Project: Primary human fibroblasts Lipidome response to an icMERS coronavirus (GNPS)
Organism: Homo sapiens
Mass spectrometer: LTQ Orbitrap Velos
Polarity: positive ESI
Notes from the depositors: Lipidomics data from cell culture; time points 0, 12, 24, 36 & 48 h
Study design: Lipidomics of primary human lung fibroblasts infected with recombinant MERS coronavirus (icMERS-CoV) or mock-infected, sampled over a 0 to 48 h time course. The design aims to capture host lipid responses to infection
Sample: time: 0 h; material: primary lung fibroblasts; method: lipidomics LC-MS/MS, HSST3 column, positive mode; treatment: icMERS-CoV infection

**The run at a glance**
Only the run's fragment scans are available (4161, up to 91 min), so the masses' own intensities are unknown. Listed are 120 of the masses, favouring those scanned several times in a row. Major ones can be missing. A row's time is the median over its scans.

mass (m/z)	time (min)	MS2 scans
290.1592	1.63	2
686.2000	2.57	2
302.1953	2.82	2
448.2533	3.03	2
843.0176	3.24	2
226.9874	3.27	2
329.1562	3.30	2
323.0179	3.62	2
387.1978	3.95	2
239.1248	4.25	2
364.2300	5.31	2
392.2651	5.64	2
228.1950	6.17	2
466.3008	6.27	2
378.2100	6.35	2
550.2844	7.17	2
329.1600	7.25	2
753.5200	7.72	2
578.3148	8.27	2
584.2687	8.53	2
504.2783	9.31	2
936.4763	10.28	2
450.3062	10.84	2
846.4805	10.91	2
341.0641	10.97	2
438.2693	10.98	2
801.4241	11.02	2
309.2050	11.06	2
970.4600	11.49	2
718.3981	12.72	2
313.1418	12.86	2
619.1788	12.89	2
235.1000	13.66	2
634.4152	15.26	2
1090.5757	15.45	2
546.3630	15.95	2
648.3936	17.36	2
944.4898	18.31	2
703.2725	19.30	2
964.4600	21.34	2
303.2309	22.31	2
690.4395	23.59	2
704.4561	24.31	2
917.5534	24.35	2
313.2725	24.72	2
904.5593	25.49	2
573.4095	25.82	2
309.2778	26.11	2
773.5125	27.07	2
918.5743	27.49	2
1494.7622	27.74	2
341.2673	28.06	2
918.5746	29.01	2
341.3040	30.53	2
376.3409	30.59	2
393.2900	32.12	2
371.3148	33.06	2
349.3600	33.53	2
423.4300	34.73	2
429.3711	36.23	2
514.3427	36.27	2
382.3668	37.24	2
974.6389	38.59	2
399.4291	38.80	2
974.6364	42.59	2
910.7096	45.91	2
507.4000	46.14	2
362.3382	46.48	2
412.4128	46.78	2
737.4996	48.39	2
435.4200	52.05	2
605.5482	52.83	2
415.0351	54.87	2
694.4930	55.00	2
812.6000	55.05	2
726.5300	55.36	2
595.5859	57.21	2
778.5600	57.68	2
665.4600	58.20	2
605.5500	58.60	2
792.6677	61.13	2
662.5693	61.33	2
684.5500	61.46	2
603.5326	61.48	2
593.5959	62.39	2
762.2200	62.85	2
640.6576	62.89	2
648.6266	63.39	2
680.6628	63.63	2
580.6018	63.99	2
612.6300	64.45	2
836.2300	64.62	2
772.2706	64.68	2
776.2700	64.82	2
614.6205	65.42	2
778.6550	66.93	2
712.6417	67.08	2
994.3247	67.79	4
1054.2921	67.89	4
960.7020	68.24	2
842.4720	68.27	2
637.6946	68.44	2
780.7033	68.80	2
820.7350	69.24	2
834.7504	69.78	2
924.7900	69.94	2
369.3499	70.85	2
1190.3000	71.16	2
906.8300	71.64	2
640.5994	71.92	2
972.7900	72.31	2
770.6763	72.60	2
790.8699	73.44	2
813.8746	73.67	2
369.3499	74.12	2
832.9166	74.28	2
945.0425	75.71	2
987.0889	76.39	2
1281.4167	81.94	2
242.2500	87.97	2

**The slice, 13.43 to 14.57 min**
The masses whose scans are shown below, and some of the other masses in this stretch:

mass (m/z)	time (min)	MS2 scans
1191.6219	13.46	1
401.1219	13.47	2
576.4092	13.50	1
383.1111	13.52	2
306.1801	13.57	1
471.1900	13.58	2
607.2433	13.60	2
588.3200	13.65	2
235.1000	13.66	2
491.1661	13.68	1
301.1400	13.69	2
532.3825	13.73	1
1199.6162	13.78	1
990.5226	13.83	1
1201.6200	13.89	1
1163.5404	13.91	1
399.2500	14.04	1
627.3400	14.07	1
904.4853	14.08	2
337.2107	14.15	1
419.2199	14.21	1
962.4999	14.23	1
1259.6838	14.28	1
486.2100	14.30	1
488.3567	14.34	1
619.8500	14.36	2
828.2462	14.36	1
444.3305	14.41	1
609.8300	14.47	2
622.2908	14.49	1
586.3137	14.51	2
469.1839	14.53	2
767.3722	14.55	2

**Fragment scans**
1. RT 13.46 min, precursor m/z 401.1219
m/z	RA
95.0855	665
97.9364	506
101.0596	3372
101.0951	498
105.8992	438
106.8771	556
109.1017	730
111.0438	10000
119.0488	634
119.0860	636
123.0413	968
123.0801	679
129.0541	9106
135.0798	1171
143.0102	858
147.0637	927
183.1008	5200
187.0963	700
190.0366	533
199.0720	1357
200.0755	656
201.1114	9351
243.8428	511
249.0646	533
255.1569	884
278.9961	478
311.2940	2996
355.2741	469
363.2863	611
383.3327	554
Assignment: By mass alone: 119.0860 C9H11+, 111.0438 C6H7O2+, 109.1017 C8H13+, 101.0596 C5H9O2+, 95.0855 C7H11+.

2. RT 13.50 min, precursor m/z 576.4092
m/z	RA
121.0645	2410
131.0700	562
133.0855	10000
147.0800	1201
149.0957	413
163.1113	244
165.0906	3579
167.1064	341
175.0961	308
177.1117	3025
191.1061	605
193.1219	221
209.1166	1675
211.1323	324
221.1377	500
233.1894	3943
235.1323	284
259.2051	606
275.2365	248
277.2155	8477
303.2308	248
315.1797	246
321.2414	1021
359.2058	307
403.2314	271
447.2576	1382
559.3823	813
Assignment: [M+NH4]+ of C30H54O9; a weak lead is Anapoe-X-114, CC(C)(C)CC(C)(C)c1ccc(OCCOCCOCCOCCOCCOCCOCCOCCO)cc1 or something close to it. Estimated probability 0.52. Class: Benzene and substituted derivatives.
Ranked candidates for C30H54O9 [M+NH4]+: Anapoe-X-114, CC(C)(C)CC(C)(C)c1ccc(OCCOCCOCCOCCOCCOCCOCCOCCO)cc1, p=36%; other, p=64%
Peaks: 559.3823: C30H55O9+ loss of NH3; 447.2576: C22H39O9+; 277.2155: C18H29O2+; 259.2051: C18H27O+; 233.1894: C16H25O+; 221.1377: C10H21O5+; 209.1166: C12H17O3+; 191.1061: C12H15O2+; 177.1117: C8H17O4+; 165.0906: C10H13O2+; 149.0957: C10H13O+; 147.0800: C10H11O+; 133.0855: C6H13O3+; 131.0700: C6H11O3+; 121.0645: C8H9O+

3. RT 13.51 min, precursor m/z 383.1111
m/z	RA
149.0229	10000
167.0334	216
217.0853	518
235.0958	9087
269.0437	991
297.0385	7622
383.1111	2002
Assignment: Tentative composition C21H19O7+. Estimated probability 0.64.
Peaks: 383.1111: precursor; 297.0385: C16H9O6+ loss of C5H10O; 269.0437: C15H9O5+; 235.0958: C13H15O4+; 217.0853: C13H13O3+; 149.0229: C8H5O3+

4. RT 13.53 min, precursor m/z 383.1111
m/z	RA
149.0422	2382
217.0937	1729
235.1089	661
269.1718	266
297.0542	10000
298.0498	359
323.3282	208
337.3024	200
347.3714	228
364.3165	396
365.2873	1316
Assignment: Unassigned.

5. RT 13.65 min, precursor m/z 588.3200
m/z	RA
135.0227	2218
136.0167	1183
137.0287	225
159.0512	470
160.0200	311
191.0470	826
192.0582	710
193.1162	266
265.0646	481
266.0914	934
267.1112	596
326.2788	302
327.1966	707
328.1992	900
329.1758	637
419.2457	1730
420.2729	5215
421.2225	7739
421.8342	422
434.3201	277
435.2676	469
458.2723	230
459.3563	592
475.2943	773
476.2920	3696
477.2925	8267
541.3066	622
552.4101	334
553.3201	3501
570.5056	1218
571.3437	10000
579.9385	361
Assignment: Tentative composition C36H44NO6+. What was isolated is the M+2 isotope of that ion.

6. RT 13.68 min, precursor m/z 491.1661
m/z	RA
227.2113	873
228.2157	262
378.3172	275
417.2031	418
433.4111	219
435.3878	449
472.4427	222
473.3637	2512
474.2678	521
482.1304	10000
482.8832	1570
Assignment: Tentative composition C26H28NaO8+. This ion alone may not settle the call. Some main peaks are unassigned, so the spectrum may be mixed.

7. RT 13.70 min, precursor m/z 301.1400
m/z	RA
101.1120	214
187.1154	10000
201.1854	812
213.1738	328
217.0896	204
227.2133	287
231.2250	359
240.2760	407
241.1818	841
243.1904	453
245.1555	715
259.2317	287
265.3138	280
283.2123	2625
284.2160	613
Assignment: Ion formula C16H22NaO4+; adduct and structure open. A better scan would help confirm this. Some main peaks are unassigned, so the spectrum may be mixed.

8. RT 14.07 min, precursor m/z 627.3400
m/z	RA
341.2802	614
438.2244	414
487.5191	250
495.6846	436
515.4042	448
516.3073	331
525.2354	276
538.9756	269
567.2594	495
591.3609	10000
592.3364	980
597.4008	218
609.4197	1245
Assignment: Tentative composition C38H47N2O6+. This ion alone may not settle the call. Some main peaks are unassigned, so the spectrum may be mixed.

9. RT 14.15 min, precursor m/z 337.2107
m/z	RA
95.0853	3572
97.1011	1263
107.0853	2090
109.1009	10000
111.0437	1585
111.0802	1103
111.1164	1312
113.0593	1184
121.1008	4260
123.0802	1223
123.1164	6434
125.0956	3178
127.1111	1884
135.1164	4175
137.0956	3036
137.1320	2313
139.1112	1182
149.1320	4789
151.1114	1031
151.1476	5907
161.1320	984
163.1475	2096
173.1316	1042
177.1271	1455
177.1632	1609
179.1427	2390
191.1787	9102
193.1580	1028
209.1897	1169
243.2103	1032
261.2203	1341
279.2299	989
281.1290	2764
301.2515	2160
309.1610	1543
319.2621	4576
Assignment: By mass alone: 173.1316 C13H17+, 163.1475 C12H19+, 161.1320 C12H17+, 151.1476 C11H19+, 151.1114 C10H15O+, 149.1320 C11H17+, 137.1320 C10H17+, 135.1164 C10H15+, 123.1164 C9H15+, 121.1008 C9H13+, 111.1164 C8H15+, 111.0802 C7H11O+, 109.1009 C8H13+, 107.0853 C8H11+, 97.1011 C7H13+, 95.0853 C7H11+. Tentative formulas, best first: C18H29N2O4+, score 0.22.

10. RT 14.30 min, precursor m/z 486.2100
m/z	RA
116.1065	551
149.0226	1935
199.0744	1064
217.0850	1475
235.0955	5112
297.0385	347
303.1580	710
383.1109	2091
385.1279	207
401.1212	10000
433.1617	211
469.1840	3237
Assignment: Tentative composition C26H32NO8+. Estimated probability 0.81.
Peaks: 469.1840: C26H29O8+ loss of NH3; 401.1212: C21H21O8+ loss of C5H11N; 383.1109: C21H19O7+; 303.1580: C18H23O4+; 235.0955: C13H15O4+; 217.0850: C13H13O3+; 199.0744: C13H11O2+; 149.0226: C8H5O3+

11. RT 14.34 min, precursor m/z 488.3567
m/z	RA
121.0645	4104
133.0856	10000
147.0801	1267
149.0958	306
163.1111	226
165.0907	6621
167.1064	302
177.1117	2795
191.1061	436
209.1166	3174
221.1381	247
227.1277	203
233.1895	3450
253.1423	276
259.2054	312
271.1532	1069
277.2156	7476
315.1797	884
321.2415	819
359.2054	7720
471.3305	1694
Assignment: [M+NH4]+ of C26H46O7; a weak lead is CC(C)(C)CC(C)(C)c1ccc(OCCOCCOCCOCCOCCOCCO)cc1 or something close to it. Estimated probability 0.53. Class: Benzene and substituted derivatives.
Ranked candidates for C26H46O7 [M+NH4]+: CC(C)(C)CC(C)(C)c1ccc(OCCOCCOCCOCCOCCOCCO)cc1, p=42%; other, p=58%
Peaks: 471.3305: C26H47O7+ loss of NH3; 359.2054: C18H31O7+; 315.1797: C16H27O6+; 271.1532: C14H23O5+; 233.1895: C16H25O+; 209.1166: C12H17O3+; 191.1061: C12H15O2+; 165.0907: C10H13O2+; 147.0801: C10H11O+; 121.0645: C8H9O+

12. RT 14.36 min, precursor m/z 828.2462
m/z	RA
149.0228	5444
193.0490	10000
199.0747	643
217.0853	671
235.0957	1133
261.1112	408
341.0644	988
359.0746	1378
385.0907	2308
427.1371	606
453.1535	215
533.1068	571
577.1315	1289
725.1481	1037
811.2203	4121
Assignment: Likely formula C43H38O16 ([M+NH4]+, ion C43H42NO16+). Estimated probability 0.82.
Peaks: 811.2203: C43H39O16+ loss of NH3; 725.1481: C38H29O15+; 577.1315: C30H25O12+; 533.1068: C28H21O11+; 427.1371: C23H23O8+; 385.0907: C20H17O8+; 359.0746: C18H15O8+; 341.0644: C18H13O7+; 261.1112: C15H17O4+; 235.0957: C13H15O4+; 217.0853: C13H13O3+; 199.0747: C13H11O2+; 193.0490: C10H9O4+; 149.0228: C8H5O3+

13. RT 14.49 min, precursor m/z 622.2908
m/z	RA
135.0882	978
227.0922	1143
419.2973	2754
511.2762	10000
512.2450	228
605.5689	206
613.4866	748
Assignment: Likely formula C36H41ClO6 ([M+NH4]+, ion C36H45ClNO6+). A better scan would help confirm this. Estimated probability 0.70.
Ranked candidates for C36H41ClO6 [M+NH4]+: CC(C)(c1ccc(O)cc1)c1ccc(OCC(O)COc2ccc(C(C)(C)c3ccc(OCC(O)CCl)cc3)cc2)cc1 (in silico), p=14%; other, p=86%
Peaks: 511.2762: C35H40ClO+

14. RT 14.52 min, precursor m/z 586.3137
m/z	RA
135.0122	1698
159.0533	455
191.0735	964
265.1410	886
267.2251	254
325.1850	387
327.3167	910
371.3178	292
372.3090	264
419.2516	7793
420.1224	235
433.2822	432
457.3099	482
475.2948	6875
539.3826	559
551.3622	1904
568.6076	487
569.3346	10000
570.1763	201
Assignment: Ion formula C36H44NO6+; adduct and structure open. A better scan would help confirm this. Some main peaks are unassigned, so the spectrum may be mixed.

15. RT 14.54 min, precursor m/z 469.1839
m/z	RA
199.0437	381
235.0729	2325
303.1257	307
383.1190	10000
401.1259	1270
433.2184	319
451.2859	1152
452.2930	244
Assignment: Tentative composition C26H29O8+. A better scan would help confirm this. Some main peaks are unassigned, so the spectrum may be mixed.

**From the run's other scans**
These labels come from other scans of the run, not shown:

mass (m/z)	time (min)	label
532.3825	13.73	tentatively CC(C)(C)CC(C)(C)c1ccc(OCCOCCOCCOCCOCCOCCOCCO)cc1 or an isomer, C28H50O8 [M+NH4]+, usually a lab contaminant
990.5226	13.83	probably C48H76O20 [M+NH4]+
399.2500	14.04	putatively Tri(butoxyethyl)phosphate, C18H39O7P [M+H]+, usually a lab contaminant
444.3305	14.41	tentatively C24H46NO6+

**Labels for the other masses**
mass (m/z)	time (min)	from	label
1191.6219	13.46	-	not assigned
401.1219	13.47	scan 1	not assigned
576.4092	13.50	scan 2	tentatively Anapoe-X-114 or an isomer, C30H54O9 [M+NH4]+, usually a lab contaminant
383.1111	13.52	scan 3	tentatively C21H19O7+
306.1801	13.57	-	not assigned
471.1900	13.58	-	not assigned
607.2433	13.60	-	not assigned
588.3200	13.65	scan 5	perhaps an isotope peak of C36H44NO6+
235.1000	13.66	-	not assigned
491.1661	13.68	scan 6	tentatively C26H28NaO8+ (the spectrum may be mixed)
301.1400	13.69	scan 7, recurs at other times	probably C16H22NaO4+ (the spectrum may be mixed) (perhaps background, or a peak's tail)
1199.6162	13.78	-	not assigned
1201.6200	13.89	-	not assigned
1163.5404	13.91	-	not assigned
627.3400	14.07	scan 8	tentatively C38H47N2O6+ (the spectrum may be mixed)
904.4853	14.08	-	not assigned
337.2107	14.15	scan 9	not assigned
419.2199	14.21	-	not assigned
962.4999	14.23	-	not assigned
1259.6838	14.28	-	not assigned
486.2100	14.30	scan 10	tentatively C26H32NO8+
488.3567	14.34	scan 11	tentatively CC(C)(C)CC(C)(C)c1ccc(OCCOCCOCCOCCOCCOCCO)cc1 or an isomer, C26H46O7 [M+NH4]+, usually a lab contaminant
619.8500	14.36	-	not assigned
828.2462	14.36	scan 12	probably C43H38O16 [M+NH4]+
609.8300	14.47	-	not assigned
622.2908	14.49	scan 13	probably C36H41ClO6 [M+NH4]+
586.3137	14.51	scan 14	probably C36H44NO6+ (the spectrum may be mixed)
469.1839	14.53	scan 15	tentatively C26H29O8+ (the spectrum may be mixed)
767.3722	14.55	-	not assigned